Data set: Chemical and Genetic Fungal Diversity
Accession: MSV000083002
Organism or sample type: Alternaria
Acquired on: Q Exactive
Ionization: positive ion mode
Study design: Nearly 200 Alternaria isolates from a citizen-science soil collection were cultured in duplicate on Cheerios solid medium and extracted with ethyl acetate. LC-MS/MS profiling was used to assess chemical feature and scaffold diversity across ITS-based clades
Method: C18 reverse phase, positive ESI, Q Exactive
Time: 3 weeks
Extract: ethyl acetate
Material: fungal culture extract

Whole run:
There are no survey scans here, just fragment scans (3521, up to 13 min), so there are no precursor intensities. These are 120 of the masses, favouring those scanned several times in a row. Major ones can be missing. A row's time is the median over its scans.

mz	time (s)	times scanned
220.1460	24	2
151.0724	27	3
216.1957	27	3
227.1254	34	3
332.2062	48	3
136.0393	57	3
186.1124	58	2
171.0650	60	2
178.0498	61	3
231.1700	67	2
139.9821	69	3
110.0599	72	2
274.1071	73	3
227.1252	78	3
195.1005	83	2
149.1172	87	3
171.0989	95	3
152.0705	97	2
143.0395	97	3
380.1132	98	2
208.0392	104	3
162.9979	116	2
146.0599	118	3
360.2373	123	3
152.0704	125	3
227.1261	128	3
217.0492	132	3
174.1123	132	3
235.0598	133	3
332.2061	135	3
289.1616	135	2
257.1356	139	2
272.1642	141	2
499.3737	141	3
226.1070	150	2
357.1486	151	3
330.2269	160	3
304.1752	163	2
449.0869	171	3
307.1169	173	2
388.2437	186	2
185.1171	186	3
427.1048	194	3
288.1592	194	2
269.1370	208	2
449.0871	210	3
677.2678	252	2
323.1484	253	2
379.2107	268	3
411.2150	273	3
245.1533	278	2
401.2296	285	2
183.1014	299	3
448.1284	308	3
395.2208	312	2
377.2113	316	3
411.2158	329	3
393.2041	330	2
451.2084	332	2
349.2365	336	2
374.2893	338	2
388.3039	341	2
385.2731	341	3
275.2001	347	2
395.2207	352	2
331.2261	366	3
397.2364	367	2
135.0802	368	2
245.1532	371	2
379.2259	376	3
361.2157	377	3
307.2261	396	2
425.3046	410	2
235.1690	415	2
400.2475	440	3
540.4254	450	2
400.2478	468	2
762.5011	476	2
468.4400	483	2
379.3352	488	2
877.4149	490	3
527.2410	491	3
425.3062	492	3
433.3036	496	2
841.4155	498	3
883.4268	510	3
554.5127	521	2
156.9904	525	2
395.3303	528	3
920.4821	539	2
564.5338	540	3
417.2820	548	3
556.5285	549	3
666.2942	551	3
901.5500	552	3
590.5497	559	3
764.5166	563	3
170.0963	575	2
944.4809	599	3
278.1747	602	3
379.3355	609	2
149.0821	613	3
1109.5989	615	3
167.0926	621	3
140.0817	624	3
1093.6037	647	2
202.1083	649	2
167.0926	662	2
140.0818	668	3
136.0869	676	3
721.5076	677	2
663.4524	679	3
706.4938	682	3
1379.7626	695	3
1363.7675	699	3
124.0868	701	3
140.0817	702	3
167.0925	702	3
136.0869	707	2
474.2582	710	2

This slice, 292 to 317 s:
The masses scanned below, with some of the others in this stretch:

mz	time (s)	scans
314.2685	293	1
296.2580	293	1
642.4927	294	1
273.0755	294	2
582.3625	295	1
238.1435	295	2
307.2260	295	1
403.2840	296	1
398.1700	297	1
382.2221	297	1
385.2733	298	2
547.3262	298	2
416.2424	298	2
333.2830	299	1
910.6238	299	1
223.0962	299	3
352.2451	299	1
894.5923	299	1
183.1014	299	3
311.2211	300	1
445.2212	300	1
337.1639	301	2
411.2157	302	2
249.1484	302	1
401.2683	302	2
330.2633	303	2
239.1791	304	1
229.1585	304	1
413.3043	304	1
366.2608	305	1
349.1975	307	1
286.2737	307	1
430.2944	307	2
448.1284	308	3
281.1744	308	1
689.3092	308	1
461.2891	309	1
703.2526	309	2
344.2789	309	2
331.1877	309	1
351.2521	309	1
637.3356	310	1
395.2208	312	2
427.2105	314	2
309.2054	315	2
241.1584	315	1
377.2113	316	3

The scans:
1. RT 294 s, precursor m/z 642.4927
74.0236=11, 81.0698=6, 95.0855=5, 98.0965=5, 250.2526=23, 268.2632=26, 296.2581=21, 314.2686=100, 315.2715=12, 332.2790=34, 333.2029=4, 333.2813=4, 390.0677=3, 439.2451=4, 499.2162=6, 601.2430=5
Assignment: Best ion formula, uncertain: C36H68NO8+. Confidence 0.85.
Fragment ions:
- 74.0236 C2H4NO2+
- 81.0698 C6H9+
- 95.0855 C7H11+
- 98.0965 C6H12N+
- 250.2526 C17H32N+
- 268.2632 C17H34NO+
- 296.2581 C18H34NO2+
- 314.2686 C18H36NO3+
- 332.2790 C18H38NO4+

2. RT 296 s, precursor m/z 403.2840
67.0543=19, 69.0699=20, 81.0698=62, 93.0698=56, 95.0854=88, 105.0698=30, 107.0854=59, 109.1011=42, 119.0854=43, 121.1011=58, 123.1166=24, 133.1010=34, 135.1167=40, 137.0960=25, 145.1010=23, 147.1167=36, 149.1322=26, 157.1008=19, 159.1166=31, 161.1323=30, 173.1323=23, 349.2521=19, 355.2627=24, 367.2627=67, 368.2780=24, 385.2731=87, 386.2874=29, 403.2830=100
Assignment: Ion formula C25H39O4+; adduct and structure open. Confidence 1.00.
Fragment ions:
- 67.0543 C5H7+
- 69.0699 C5H9+
- 81.0698 C6H9+
- 93.0698 C7H9+
- 95.0854 C7H11+
- 105.0698 C8H9+
- 107.0854 C8H11+
- 109.1011 C8H13+
- 119.0854 C9H11+
- 121.1011 C9H13+
- 123.1166 C9H15+
- 133.1010 C10H13+
- 135.1167 C10H15+
- 137.0960 C9H13O+
- 145.1010 C11H13+
- 147.1167 C11H15+
- 149.1322 C11H17+
- 157.1008 C12H13+
- 159.1166 C12H15+
- 161.1323 C12H17+
- 173.1323 C13H17+
- 349.2521 C25H33O+ (loss of 3 H2O)
- 355.2627 C24H35O2+ (loss of CH4O2)
- 367.2627 C25H35O2+ (loss of 2 H2O)
- 385.2731 C25H37O3+ (loss of H2O)
- 403.2830 C25H39O4+ (precursor)

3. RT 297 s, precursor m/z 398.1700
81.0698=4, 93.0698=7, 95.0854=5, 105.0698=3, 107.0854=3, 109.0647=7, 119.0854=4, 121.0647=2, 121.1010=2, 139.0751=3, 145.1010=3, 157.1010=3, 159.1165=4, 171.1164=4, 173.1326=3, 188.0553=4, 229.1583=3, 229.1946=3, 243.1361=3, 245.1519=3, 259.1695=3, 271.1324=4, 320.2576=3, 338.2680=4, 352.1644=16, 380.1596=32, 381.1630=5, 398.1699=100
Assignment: Best ion formula, uncertain: C21H24N3O5+. Confidence 0.51.
Fragment ions:
- 81.0698 C6H9+
- 93.0698 C7H9+
- 95.0854 C7H11+
- 105.0698 C8H9+
- 107.0854 C8H11+
- 109.0647 C7H9O+
- 119.0854 C9H11+
- 121.0647 C8H9O+
- 121.1010 C9H13+
- 139.0751 C8H11O2+
- 145.1010 C11H13+
- 157.1010 C12H13+
- 159.1165 C12H15+
- 171.1164 C13H15+
- 173.1326 C13H17+
- 188.0553 C7H10NO5+
- 229.1583 C16H21O+
- 271.1324 C17H19O3+
- 352.1644 C20H22N3O3+ (loss of CH2O2)
- 380.1596 C21H22N3O4+ (loss of H2O)
- 398.1699 C21H24N3O5+ (precursor)

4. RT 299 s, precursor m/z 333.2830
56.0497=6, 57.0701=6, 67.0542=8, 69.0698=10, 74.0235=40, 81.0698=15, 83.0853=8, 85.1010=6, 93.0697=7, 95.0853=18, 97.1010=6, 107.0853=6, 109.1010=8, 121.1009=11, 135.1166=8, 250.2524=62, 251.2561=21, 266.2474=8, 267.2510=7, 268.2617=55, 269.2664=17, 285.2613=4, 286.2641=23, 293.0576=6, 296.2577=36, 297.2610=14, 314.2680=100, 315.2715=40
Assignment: Low-mass fragments fit 121.1009 C9H13+, 109.1010 C8H13+, 107.0853 C8H11+, 97.1010 C7H13+, 95.0853 C7H11+, 93.0697 C7H9+, 85.1010 C6H13+, 83.0853 C6H11+, 81.0698 C6H9+, 74.0235 C2H4NO2+, 69.0698 C5H9+, 67.0542 C5H7+, 57.0701 C4H9+, 56.0497 C3H6N+.

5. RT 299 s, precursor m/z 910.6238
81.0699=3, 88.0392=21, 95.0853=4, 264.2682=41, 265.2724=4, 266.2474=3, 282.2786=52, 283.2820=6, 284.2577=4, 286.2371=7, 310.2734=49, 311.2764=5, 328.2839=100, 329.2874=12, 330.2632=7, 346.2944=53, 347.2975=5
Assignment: Probably Hex2Cer 38:5;O2, C50H87NO13, as [M+H]+. Confidence 0.75.
Fragment ions:
- 88.0392 C3H6NO2+
- 95.0853 C7H11+
- 264.2682 C18H34N+
- 282.2786 C18H36NO+
- 286.2371 C16H32NO3+
- 310.2734 C19H36NO2+
- 328.2839 C19H38NO3+
- 330.2632 C18H36NO4+
- 346.2944 C19H40NO4+

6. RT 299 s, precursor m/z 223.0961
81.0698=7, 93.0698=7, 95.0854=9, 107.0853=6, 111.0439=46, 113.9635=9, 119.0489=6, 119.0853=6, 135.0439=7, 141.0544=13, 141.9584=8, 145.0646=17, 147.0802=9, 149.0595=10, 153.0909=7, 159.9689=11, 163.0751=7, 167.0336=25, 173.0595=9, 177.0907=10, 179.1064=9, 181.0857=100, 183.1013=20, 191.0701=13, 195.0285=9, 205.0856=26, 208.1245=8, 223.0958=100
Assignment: C12H15O4+; most likely C12H14O4 as [M+H]+. No structure assigned. Confidence 0.87.
Fragment ions:
- 81.0698 C6H9+
- 93.0698 C7H9+
- 95.0854 C7H11+
- 107.0853 C8H11+
- 111.0439 C6H7O2+
- 119.0489 C8H7O+
- 119.0853 C9H11+
- 135.0439 C8H7O2+ (loss of C4H8O2)
- 141.0544 C7H9O3+ (loss of C5H6O)
- 145.0646 C10H9O+ (loss of C2H6O3)
- 147.0802 C10H11O+ (loss of C2H4O3)
- 149.0595 C9H9O2+ (loss of C3H6O2)
- 153.0909 C9H13O2+ (loss of C3H2O2)
- 163.0751 C10H11O2+ (loss of C2H4O2)
- 167.0336 C8H7O4+ (loss of C4H8)
- 173.0595 C11H9O2+
- 177.0907 C11H13O2+ (loss of CH2O2)
- 179.1064 C11H15O2+ (loss of CO2)
- 181.0857 C10H13O3+ (loss of C2H2O)
- 191.0701 C11H11O3+ (loss of CH4O)
- 205.0856 C12H13O3+ (loss of H2O)
- 223.0958 C12H15O4+ (precursor)

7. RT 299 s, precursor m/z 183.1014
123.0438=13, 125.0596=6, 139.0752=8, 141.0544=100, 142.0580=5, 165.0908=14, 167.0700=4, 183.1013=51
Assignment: Level 3: related to the [M+H]+ ion of 2-Methyl-5-(prop-1-en-2-yl)cyclohex-3-enone, C=C(C)C1C=CC(C)C(=O)C1, with +O2 (+31.9898 Da). (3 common, 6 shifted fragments) So [M+H]+ of C10H14O3. Probably two more oxygens; the site is not known. The formula is firmer than the structure.
Fragment ions:
- 123.0438 C7H7O2+ (loss of C3H8O)
- 125.0596 C7H9O2+ (loss of C3H6O)
- 139.0752 C8H11O2+ (loss of C2H4O)
- 141.0544 C7H9O3+ (loss of C3H6)
- 165.0908 C10H13O2+ (loss of H2O)
- 183.1013 C10H15O3+ (precursor)

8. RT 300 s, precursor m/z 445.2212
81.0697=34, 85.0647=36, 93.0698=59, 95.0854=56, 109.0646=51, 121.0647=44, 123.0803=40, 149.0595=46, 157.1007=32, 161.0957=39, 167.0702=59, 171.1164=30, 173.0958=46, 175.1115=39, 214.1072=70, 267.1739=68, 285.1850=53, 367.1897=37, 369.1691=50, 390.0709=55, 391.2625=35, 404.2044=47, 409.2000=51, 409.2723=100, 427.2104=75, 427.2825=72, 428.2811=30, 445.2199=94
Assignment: Ion formula C25H33O7+; adduct and structure open. Confidence 0.91.
Possible structures for C25H32O7 [M+H]+ (probability):
- CC12CC(O)C3C(CCC4=CC(=O)CCC43C)C1CC=C2C(=O)COC(=O)CCC(=O)O, p=8%
- CCOC(=O)C1=C(O)C(=O)C2(CCC3C4CCC5=CC(=O)CCC5(C)C4C(O)CC32C)O1, p=6%
- CC(=O)OCC(=O)C1CCC2C3CCC4=CC(=O)CCC4(C)C3C3CC12C(OC(C)=O)O3, p=6%
- other, p=80%
Fragment ions:
- 81.0697 C6H9+
- 85.0647 C5H9O+
- 93.0698 C7H9+
- 95.0854 C7H11+
- 109.0646 C7H9O+
- 121.0647 C8H9O+
- 123.0803 C8H11O+
- 149.0595 C9H9O2+
- 157.1007 C12H13+
- 161.0957 C11H13O+
- 167.0702 C9H11O3+
- 171.1164 C13H15+
- 173.0958 C12H13O+
- 175.1115 C12H15O+
- 267.1739 C19H23O+
- 285.1850 C19H25O2+
- 367.1897 C23H27O4+ (loss of C2H6O3)
- 369.1691 C22H25O5+ (loss of C3H8O2)
- 409.2000 C25H29O5+ (loss of 2 H2O)
- 427.2104 C25H31O6+ (loss of H2O)
- 445.2199 C25H33O7+ (precursor)

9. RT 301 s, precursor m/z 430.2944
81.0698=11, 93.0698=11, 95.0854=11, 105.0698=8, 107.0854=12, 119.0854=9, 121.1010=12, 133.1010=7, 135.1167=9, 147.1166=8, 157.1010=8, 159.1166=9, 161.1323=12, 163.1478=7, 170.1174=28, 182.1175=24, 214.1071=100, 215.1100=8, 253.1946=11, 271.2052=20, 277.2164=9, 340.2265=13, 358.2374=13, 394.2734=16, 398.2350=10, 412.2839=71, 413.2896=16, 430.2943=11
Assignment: C26H39NO4, [M+H]+: CCC(C)c1c(O)c(C(=O)C2C3C(C)CC(C)CC3C=CC2C2(C)OC2C)c(O)n1C or an isomer (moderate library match).
Fragment ions:
- 81.0698 C6H9+
- 95.0854 C7H11+
- 105.0698 C8H9+
- 107.0854 C8H11+
- 119.0854 C9H11+
- 121.1010 C9H13+
- 147.1166 C11H15+
- 159.1166 C12H15+
- 161.1323 C12H17+
- 163.1478 C12H19+
- 170.1174 C9H16NO2+
- 182.1175 C10H16NO2+
- 214.1071 C10H16NO4+
- 340.2265 C22H30NO2+ (loss of C4H10O2)
- 358.2374 C22H32NO3+ (loss of C4H8O)
- 394.2734 C26H36NO2+ (loss of 2 H2O)
- 412.2839 C26H38NO3+ (loss of H2O)
- 430.2943 C26H40NO4+ (precursor)

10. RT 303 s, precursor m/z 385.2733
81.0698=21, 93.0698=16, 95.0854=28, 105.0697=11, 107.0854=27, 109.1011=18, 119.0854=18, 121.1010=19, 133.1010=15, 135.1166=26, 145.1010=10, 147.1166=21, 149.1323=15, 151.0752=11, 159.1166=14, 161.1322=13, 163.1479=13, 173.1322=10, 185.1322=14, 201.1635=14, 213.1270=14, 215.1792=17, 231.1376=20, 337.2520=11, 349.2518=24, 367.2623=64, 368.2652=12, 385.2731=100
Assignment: Ion formula C25H37O3+; adduct and structure open. Confidence 1.00.
Fragment ions:
- 81.0698 C6H9+
- 93.0698 C7H9+
- 95.0854 C7H11+
- 105.0697 C8H9+
- 107.0854 C8H11+
- 109.1011 C8H13+
- 119.0854 C9H11+
- 121.1010 C9H13+
- 133.1010 C10H13+
- 135.1166 C10H15+
- 145.1010 C11H13+
- 147.1166 C11H15+
- 149.1323 C11H17+
- 151.0752 C9H11O2+
- 159.1166 C12H15+
- 161.1322 C12H17+
- 163.1479 C12H19+
- 173.1322 C13H17+
- 185.1322 C14H17+
- 201.1635 C15H21+
- 213.1270 C15H17O+
- 215.1792 C16H23+
- 231.1376 C15H19O2+
- 337.2520 C24H33O+ (loss of CH4O2)
- 349.2518 C25H33O+ (loss of 2 H2O)
- 367.2623 C25H35O2+ (loss of H2O)
- 385.2731 C25H37O3+ (precursor)

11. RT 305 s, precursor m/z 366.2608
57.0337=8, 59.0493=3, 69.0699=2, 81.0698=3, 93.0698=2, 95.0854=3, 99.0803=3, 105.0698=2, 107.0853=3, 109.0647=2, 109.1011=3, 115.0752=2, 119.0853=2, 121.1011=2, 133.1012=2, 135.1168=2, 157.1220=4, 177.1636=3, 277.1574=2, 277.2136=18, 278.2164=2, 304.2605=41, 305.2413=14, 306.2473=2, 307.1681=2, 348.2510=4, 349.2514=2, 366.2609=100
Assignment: Best ion formula, uncertain: C19H37NNaO4+. Confidence 0.66.
Fragment ions:
- 57.0337 C3H5O+
- 59.0493 C3H7O+
- 69.0699 C5H9+
- 81.0698 C6H9+
- 93.0698 C7H9+
- 95.0854 C7H11+
- 99.0803 C6H11O+
- 107.0853 C8H11+
- 109.0647 C7H9O+
- 109.1011 C8H13+
- 115.0752 C6H11O2+
- 119.0853 C9H11+
- 121.1011 C9H13+
- 133.1012 C10H13+
- 135.1168 C10H15+
- 157.1220 C9H17O2+
- 177.1636 C13H21+
- 277.2136 C16H30NaO2+ (loss of C3H7NO2)
- 304.2605 C18H35NNaO+ (loss of CH2O3)
- 348.2510 C19H35NNaO3+ (loss of H2O)
- 366.2609 C19H37NNaO4+ (precursor)

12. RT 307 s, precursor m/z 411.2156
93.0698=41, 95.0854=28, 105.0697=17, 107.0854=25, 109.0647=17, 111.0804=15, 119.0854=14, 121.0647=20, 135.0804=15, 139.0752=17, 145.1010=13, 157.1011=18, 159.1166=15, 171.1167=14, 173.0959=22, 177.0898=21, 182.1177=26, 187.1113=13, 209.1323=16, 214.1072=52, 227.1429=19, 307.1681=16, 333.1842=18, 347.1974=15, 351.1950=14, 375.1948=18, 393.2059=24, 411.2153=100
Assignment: Best ion formula, uncertain: C25H31O5+. Confidence 0.77.
Fragment ions:
- 93.0698 C7H9+
- 95.0854 C7H11+
- 105.0697 C8H9+
- 107.0854 C8H11+
- 109.0647 C7H9O+
- 111.0804 C7H11O+
- 119.0854 C9H11+
- 121.0647 C8H9O+
- 135.0804 C9H11O+
- 139.0752 C8H11O2+
- 145.1010 C11H13+
- 157.1011 C12H13+
- 159.1166 C12H15+
- 171.1167 C13H15+
- 173.0959 C12H13O+
- 177.0898 C11H13O2+
- 187.1113 C13H15O+
- 209.1323 C16H17+
- 227.1429 C16H19O+
- 307.1681 C21H23O2+
- 333.1842 C23H25O2+ (loss of C2H6O3)
- 351.1950 C23H27O3+ (loss of C2H4O2)
- 375.1948 C25H27O3+ (loss of 2 H2O)
- 393.2059 C25H29O4+ (loss of H2O)
- 411.2153 C25H31O5+ (precursor)

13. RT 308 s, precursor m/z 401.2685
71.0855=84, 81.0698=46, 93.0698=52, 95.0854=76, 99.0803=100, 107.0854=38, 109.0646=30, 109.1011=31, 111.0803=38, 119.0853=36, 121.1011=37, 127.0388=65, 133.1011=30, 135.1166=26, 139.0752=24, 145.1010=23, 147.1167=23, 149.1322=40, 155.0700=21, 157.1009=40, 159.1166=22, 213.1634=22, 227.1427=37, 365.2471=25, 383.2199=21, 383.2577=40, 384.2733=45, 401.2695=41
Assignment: Ion formula C25H37O4+; adduct and structure open. Confidence 0.96.
Fragment ions:
- 71.0855 C5H11+
- 81.0698 C6H9+
- 93.0698 C7H9+
- 95.0854 C7H11+
- 99.0803 C6H11O+
- 107.0854 C8H11+
- 109.0646 C7H9O+
- 109.1011 C8H13+
- 111.0803 C7H11O+
- 119.0853 C9H11+
- 121.1011 C9H13+
- 127.0388 C6H7O3+
- 133.1011 C10H13+
- 135.1166 C10H15+
- 139.0752 C8H11O2+
- 145.1010 C11H13+
- 147.1167 C11H15+
- 149.1322 C11H17+
- 155.0700 C8H11O3+
- 157.1009 C12H13+
- 159.1166 C12H15+
- 213.1634 C16H21+
- 227.1427 C16H19O+
- 365.2471 C25H33O2+ (loss of 2 H2O)
- 383.2577 C25H35O3+ (loss of H2O)
- 401.2695 C25H37O4+ (precursor)

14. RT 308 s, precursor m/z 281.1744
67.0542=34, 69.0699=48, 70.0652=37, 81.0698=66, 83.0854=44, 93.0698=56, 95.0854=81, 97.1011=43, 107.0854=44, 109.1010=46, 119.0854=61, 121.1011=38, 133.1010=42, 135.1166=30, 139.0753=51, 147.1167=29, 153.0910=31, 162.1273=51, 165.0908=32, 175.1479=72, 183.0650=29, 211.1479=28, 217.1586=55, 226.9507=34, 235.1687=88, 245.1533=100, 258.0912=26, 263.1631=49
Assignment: Precursor loses H2O to 263.1631, 2 H2O to 245.1533, CH2O2 to 235.1687, CH2O2 + H2O to 217.1586. Low-mass fragments fit 165.0908 C10H13O2+, 162.1273 C11H16N+, 153.0910 C9H13O2+, 147.1167 C11H15+, 139.0753 C8H11O2+, 135.1166 C10H15+, 133.1010 C10H13+, 121.1011 C9H13+, 119.0854 C9H11+, 109.1010 C8H13+, 107.0854 C8H11+, 97.1011 C7H13+, 95.0854 C7H11+, 93.0698 C7H9+, 83.0854 C6H11+, 81.0698 C6H9+, 70.0652 C4H8N+, 69.0699 C5H9+, 67.0542 C5H7+. Commonly read as 70.0652 (proline immonium), though other structures fit.

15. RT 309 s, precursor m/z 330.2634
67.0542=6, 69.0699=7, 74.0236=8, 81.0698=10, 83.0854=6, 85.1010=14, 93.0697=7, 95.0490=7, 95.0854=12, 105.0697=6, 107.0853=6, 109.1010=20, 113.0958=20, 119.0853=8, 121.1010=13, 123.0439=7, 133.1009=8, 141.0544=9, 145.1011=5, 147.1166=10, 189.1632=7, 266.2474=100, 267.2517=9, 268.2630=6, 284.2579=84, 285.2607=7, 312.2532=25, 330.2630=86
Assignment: C18H36NO4+; most likely C18H35NO4 as [M+H]+. No structure assigned. Confidence 0.98.
Possible structures for C18H35NO4 [M+H]+ (probability):
- 2-aminooctadecanedioic acid, NC(CCCCCCCCCCCCCCCC(=O)O)C(=O)O, p=19%
- other, p=81%
Fragment ions:
- 67.0542 C5H7+
- 69.0699 C5H9+
- 74.0236 C2H4NO2+
- 81.0698 C6H9+
- 83.0854 C6H11+
- 85.1010 C6H13+
- 93.0697 C7H9+
- 95.0490 C6H7O+
- 95.0854 C7H11+
- 105.0697 C8H9+
- 107.0853 C8H11+
- 109.1010 C8H13+
- 113.0958 C7H13O+
- 119.0853 C9H11+
- 121.1010 C9H13+
- 123.0439 C7H7O2+
- 133.1009 C10H13+
- 141.0544 C7H9O3+
- 145.1011 C11H13+
- 147.1166 C11H15+
- 266.2474 C17H32NO+ (loss of CH2O2 + H2O)
- 268.2630 C17H34NO+ (loss of CH2O3)
- 284.2579 C17H34NO2+ (loss of CH2O2)
- 312.2532 C18H34NO3+ (loss of H2O)
- 330.2630 C18H36NO4+ (precursor)

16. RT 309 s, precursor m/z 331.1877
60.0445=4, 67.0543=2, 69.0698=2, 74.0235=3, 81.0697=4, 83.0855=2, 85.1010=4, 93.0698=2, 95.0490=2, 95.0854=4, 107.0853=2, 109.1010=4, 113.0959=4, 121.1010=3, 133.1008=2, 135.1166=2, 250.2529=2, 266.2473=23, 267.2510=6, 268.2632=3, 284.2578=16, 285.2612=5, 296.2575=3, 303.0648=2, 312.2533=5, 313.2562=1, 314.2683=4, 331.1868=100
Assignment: Best ion formula, uncertain: C18H28NaO4+.

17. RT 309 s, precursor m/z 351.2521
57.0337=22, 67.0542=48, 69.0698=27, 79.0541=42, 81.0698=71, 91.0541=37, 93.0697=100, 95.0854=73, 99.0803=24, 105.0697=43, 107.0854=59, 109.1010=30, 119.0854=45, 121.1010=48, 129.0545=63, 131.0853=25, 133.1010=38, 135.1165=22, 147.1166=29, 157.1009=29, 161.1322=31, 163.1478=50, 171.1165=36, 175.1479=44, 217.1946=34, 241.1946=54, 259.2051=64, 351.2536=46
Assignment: C21H35O4+; most likely C21H34O4 as [M+H]+. No structure assigned. Confidence 0.90.
Fragment ions:
- 57.0337 C3H5O+
- 67.0542 C5H7+
- 69.0698 C5H9+
- 79.0541 C6H7+
- 81.0698 C6H9+
- 91.0541 C7H7+
- 93.0697 C7H9+
- 95.0854 C7H11+
- 99.0803 C6H11O+
- 105.0697 C8H9+
- 107.0854 C8H11+
- 109.1010 C8H13+
- 119.0854 C9H11+
- 121.1010 C9H13+
- 129.0545 C6H9O3+
- 131.0853 C10H11+
- 133.1010 C10H13+
- 135.1165 C10H15+
- 147.1166 C11H15+
- 157.1009 C12H13+
- 161.1322 C12H17+
- 163.1478 C12H19+
- 171.1165 C13H15+
- 175.1479 C13H19+
- 217.1946 C16H25+
- 241.1946 C18H25+
- 259.2051 C18H27O+ (loss of C3H8O3)
- 351.2536 C21H35O4+ (precursor)

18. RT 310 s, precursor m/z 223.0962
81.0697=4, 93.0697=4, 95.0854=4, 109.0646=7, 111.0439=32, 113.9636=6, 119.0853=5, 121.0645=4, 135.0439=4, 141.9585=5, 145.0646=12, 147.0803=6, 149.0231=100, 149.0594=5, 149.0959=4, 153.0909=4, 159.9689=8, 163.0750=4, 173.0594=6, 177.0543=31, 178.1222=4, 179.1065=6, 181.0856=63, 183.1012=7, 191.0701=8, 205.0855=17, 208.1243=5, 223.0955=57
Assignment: Ion formula C12H15O4+; adduct and structure open. Confidence 1.00.
Fragment ions:
- 81.0697 C6H9+
- 93.0697 C7H9+
- 95.0854 C7H11+
- 109.0646 C7H9O+
- 111.0439 C6H7O2+
- 119.0853 C9H11+
- 135.0439 C8H7O2+ (loss of C4H8O2)
- 145.0646 C10H9O+ (loss of C2H6O3)
- 147.0803 C10H11O+ (loss of C2H4O3)
- 149.0231 C8H5O3+ (loss of C4H10O)
- 149.0594 C9H9O2+ (loss of C3H6O2)
- 149.0959 C10H13O+ (loss of C2H2O3)
- 163.0750 C10H11O2+ (loss of C2H4O2)
- 173.0594 C11H9O2+
- 177.0543 C10H9O3+ (loss of C2H6O)
- 179.1065 C11H15O2+ (loss of CO2)
- 181.0856 C10H13O3+ (loss of C2H2O)
- 191.0701 C11H11O3+ (loss of CH4O)
- 205.0855 C12H13O3+ (loss of H2O)
- 223.0955 C12H15O4+ (precursor)

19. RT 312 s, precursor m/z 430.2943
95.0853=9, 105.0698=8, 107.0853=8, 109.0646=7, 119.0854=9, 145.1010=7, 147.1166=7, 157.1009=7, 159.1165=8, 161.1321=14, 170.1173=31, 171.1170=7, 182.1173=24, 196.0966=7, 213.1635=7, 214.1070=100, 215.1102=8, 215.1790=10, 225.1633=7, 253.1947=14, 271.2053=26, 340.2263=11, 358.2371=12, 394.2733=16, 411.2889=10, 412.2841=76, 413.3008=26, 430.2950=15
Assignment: Level 3: C26H39NO4 | [M+H]+ | CCC(C)c1c(O)c(C(=O)C2C3C(C)CC(C)CC3C=CC2C2(C)OC2C)c(O)n1C or isomer.
Fragment ions:
- 95.0853 C7H11+
- 105.0698 C8H9+
- 107.0853 C8H11+
- 119.0854 C9H11+
- 145.1010 C11H13+
- 147.1166 C11H15+
- 159.1165 C12H15+
- 161.1321 C12H17+
- 170.1173 C9H16NO2+
- 171.1170 C13H15+
- 182.1173 C10H16NO2+
- 196.0966 C10H14NO3+
- 213.1635 C16H21+
- 214.1070 C10H16NO4+
- 215.1790 C16H23+
- 225.1633 C17H21+
- 340.2263 C22H30NO2+ (loss of C4H10O2)
- 358.2371 C22H32NO3+ (loss of C4H8O)
- 394.2733 C26H36NO2+ (loss of 2 H2O)
- 412.2841 C26H38NO3+ (loss of H2O)
- 430.2950 C26H40NO4+ (precursor)

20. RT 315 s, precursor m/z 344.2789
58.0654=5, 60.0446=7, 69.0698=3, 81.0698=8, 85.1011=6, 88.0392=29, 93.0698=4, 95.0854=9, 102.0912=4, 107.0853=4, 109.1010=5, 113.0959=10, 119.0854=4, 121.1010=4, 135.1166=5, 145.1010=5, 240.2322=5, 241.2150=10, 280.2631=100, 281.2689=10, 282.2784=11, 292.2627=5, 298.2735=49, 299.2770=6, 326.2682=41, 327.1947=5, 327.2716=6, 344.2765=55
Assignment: Ion formula C19H38NO4+; adduct and structure open. Confidence 1.00.
Fragment ions:
- 58.0654 C3H8N+
- 60.0446 C2H6NO+
- 81.0698 C6H9+
- 85.1011 C6H13+
- 88.0392 C3H6NO2+
- 95.0854 C7H11+
- 102.0912 C5H12NO+
- 107.0853 C8H11+
- 109.1010 C8H13+
- 113.0959 C7H13O+
- 135.1166 C10H15+
- 145.1010 C11H13+
- 240.2322 C15H30NO+
- 241.2150 C15H29O2+
- 280.2631 C18H34NO+ (loss of CH2O2 + H2O)
- 282.2784 C18H36NO+ (loss of CH2O3)
- 298.2735 C18H36NO2+ (loss of CH2O2)
- 326.2682 C19H36NO3+ (loss of H2O)
- 344.2765 C19H38NO4+ (precursor)

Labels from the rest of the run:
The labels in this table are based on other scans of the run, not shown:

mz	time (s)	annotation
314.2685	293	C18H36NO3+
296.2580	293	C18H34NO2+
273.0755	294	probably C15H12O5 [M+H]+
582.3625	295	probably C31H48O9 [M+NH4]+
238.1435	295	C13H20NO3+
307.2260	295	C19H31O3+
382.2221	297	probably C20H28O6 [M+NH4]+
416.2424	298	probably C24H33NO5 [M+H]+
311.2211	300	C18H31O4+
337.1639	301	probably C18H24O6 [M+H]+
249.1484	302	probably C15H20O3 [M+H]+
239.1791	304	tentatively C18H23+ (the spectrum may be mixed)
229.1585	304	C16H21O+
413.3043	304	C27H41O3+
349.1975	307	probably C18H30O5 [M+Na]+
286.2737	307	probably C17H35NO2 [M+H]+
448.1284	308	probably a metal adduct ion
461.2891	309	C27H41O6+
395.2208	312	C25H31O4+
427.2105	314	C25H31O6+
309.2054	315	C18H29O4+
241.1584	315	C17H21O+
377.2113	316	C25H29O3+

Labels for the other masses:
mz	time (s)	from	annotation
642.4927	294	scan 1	tentatively C36H68NO8+
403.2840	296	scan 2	C25H39O4+
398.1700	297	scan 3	tentatively C21H24N3O5+
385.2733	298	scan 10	C25H37O3+
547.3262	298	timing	probably [M+H-H2O]+ of the molecule that gives 582.3625 (C31H48O9)
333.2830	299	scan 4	not assigned
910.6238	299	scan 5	likely Hex2Cer 38:5;O2, C50H87NO13 [M+H]+
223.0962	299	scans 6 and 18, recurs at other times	probably C12H14O4 [M+H]+ (perhaps background, or a peak's tail)
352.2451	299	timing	probably [M+Na]+ of the molecule that gives 330.2633 (C18H35NO4)
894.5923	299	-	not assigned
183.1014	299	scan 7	probably C10H14O3 [M+H]+
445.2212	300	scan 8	C25H33O7+
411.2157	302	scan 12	tentatively C25H31O5+
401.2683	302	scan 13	C25H37O4+
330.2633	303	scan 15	probably C18H35NO4 [M+H]+
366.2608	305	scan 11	tentatively C19H37NNaO4+
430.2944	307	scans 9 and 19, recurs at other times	tentatively CCC(C)c1c(O)c(C(=O)C2C3C(C)CC(C)CC3C=CC2C2(C)OC2C)c(O)n1C or an isomer, C26H39NO4 [M+H]+ (perhaps background, or a peak's tail)
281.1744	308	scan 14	not assigned
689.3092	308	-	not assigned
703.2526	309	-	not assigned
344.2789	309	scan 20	C19H38NO4+
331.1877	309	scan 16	tentatively C18H28NaO4+
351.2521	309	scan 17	probably C21H34O4 [M+H]+
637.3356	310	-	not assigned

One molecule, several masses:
- At 295 s, 2 masses probably come from one molecule, C31H48O9: 582.3625 [M+NH4]+ and 547.3262 [M+H-H2O]+.
- At 303 s, 2 masses probably come from one molecule, C18H35NO4: 330.2633 [M+H]+ and 352.2451 [M+Na]+.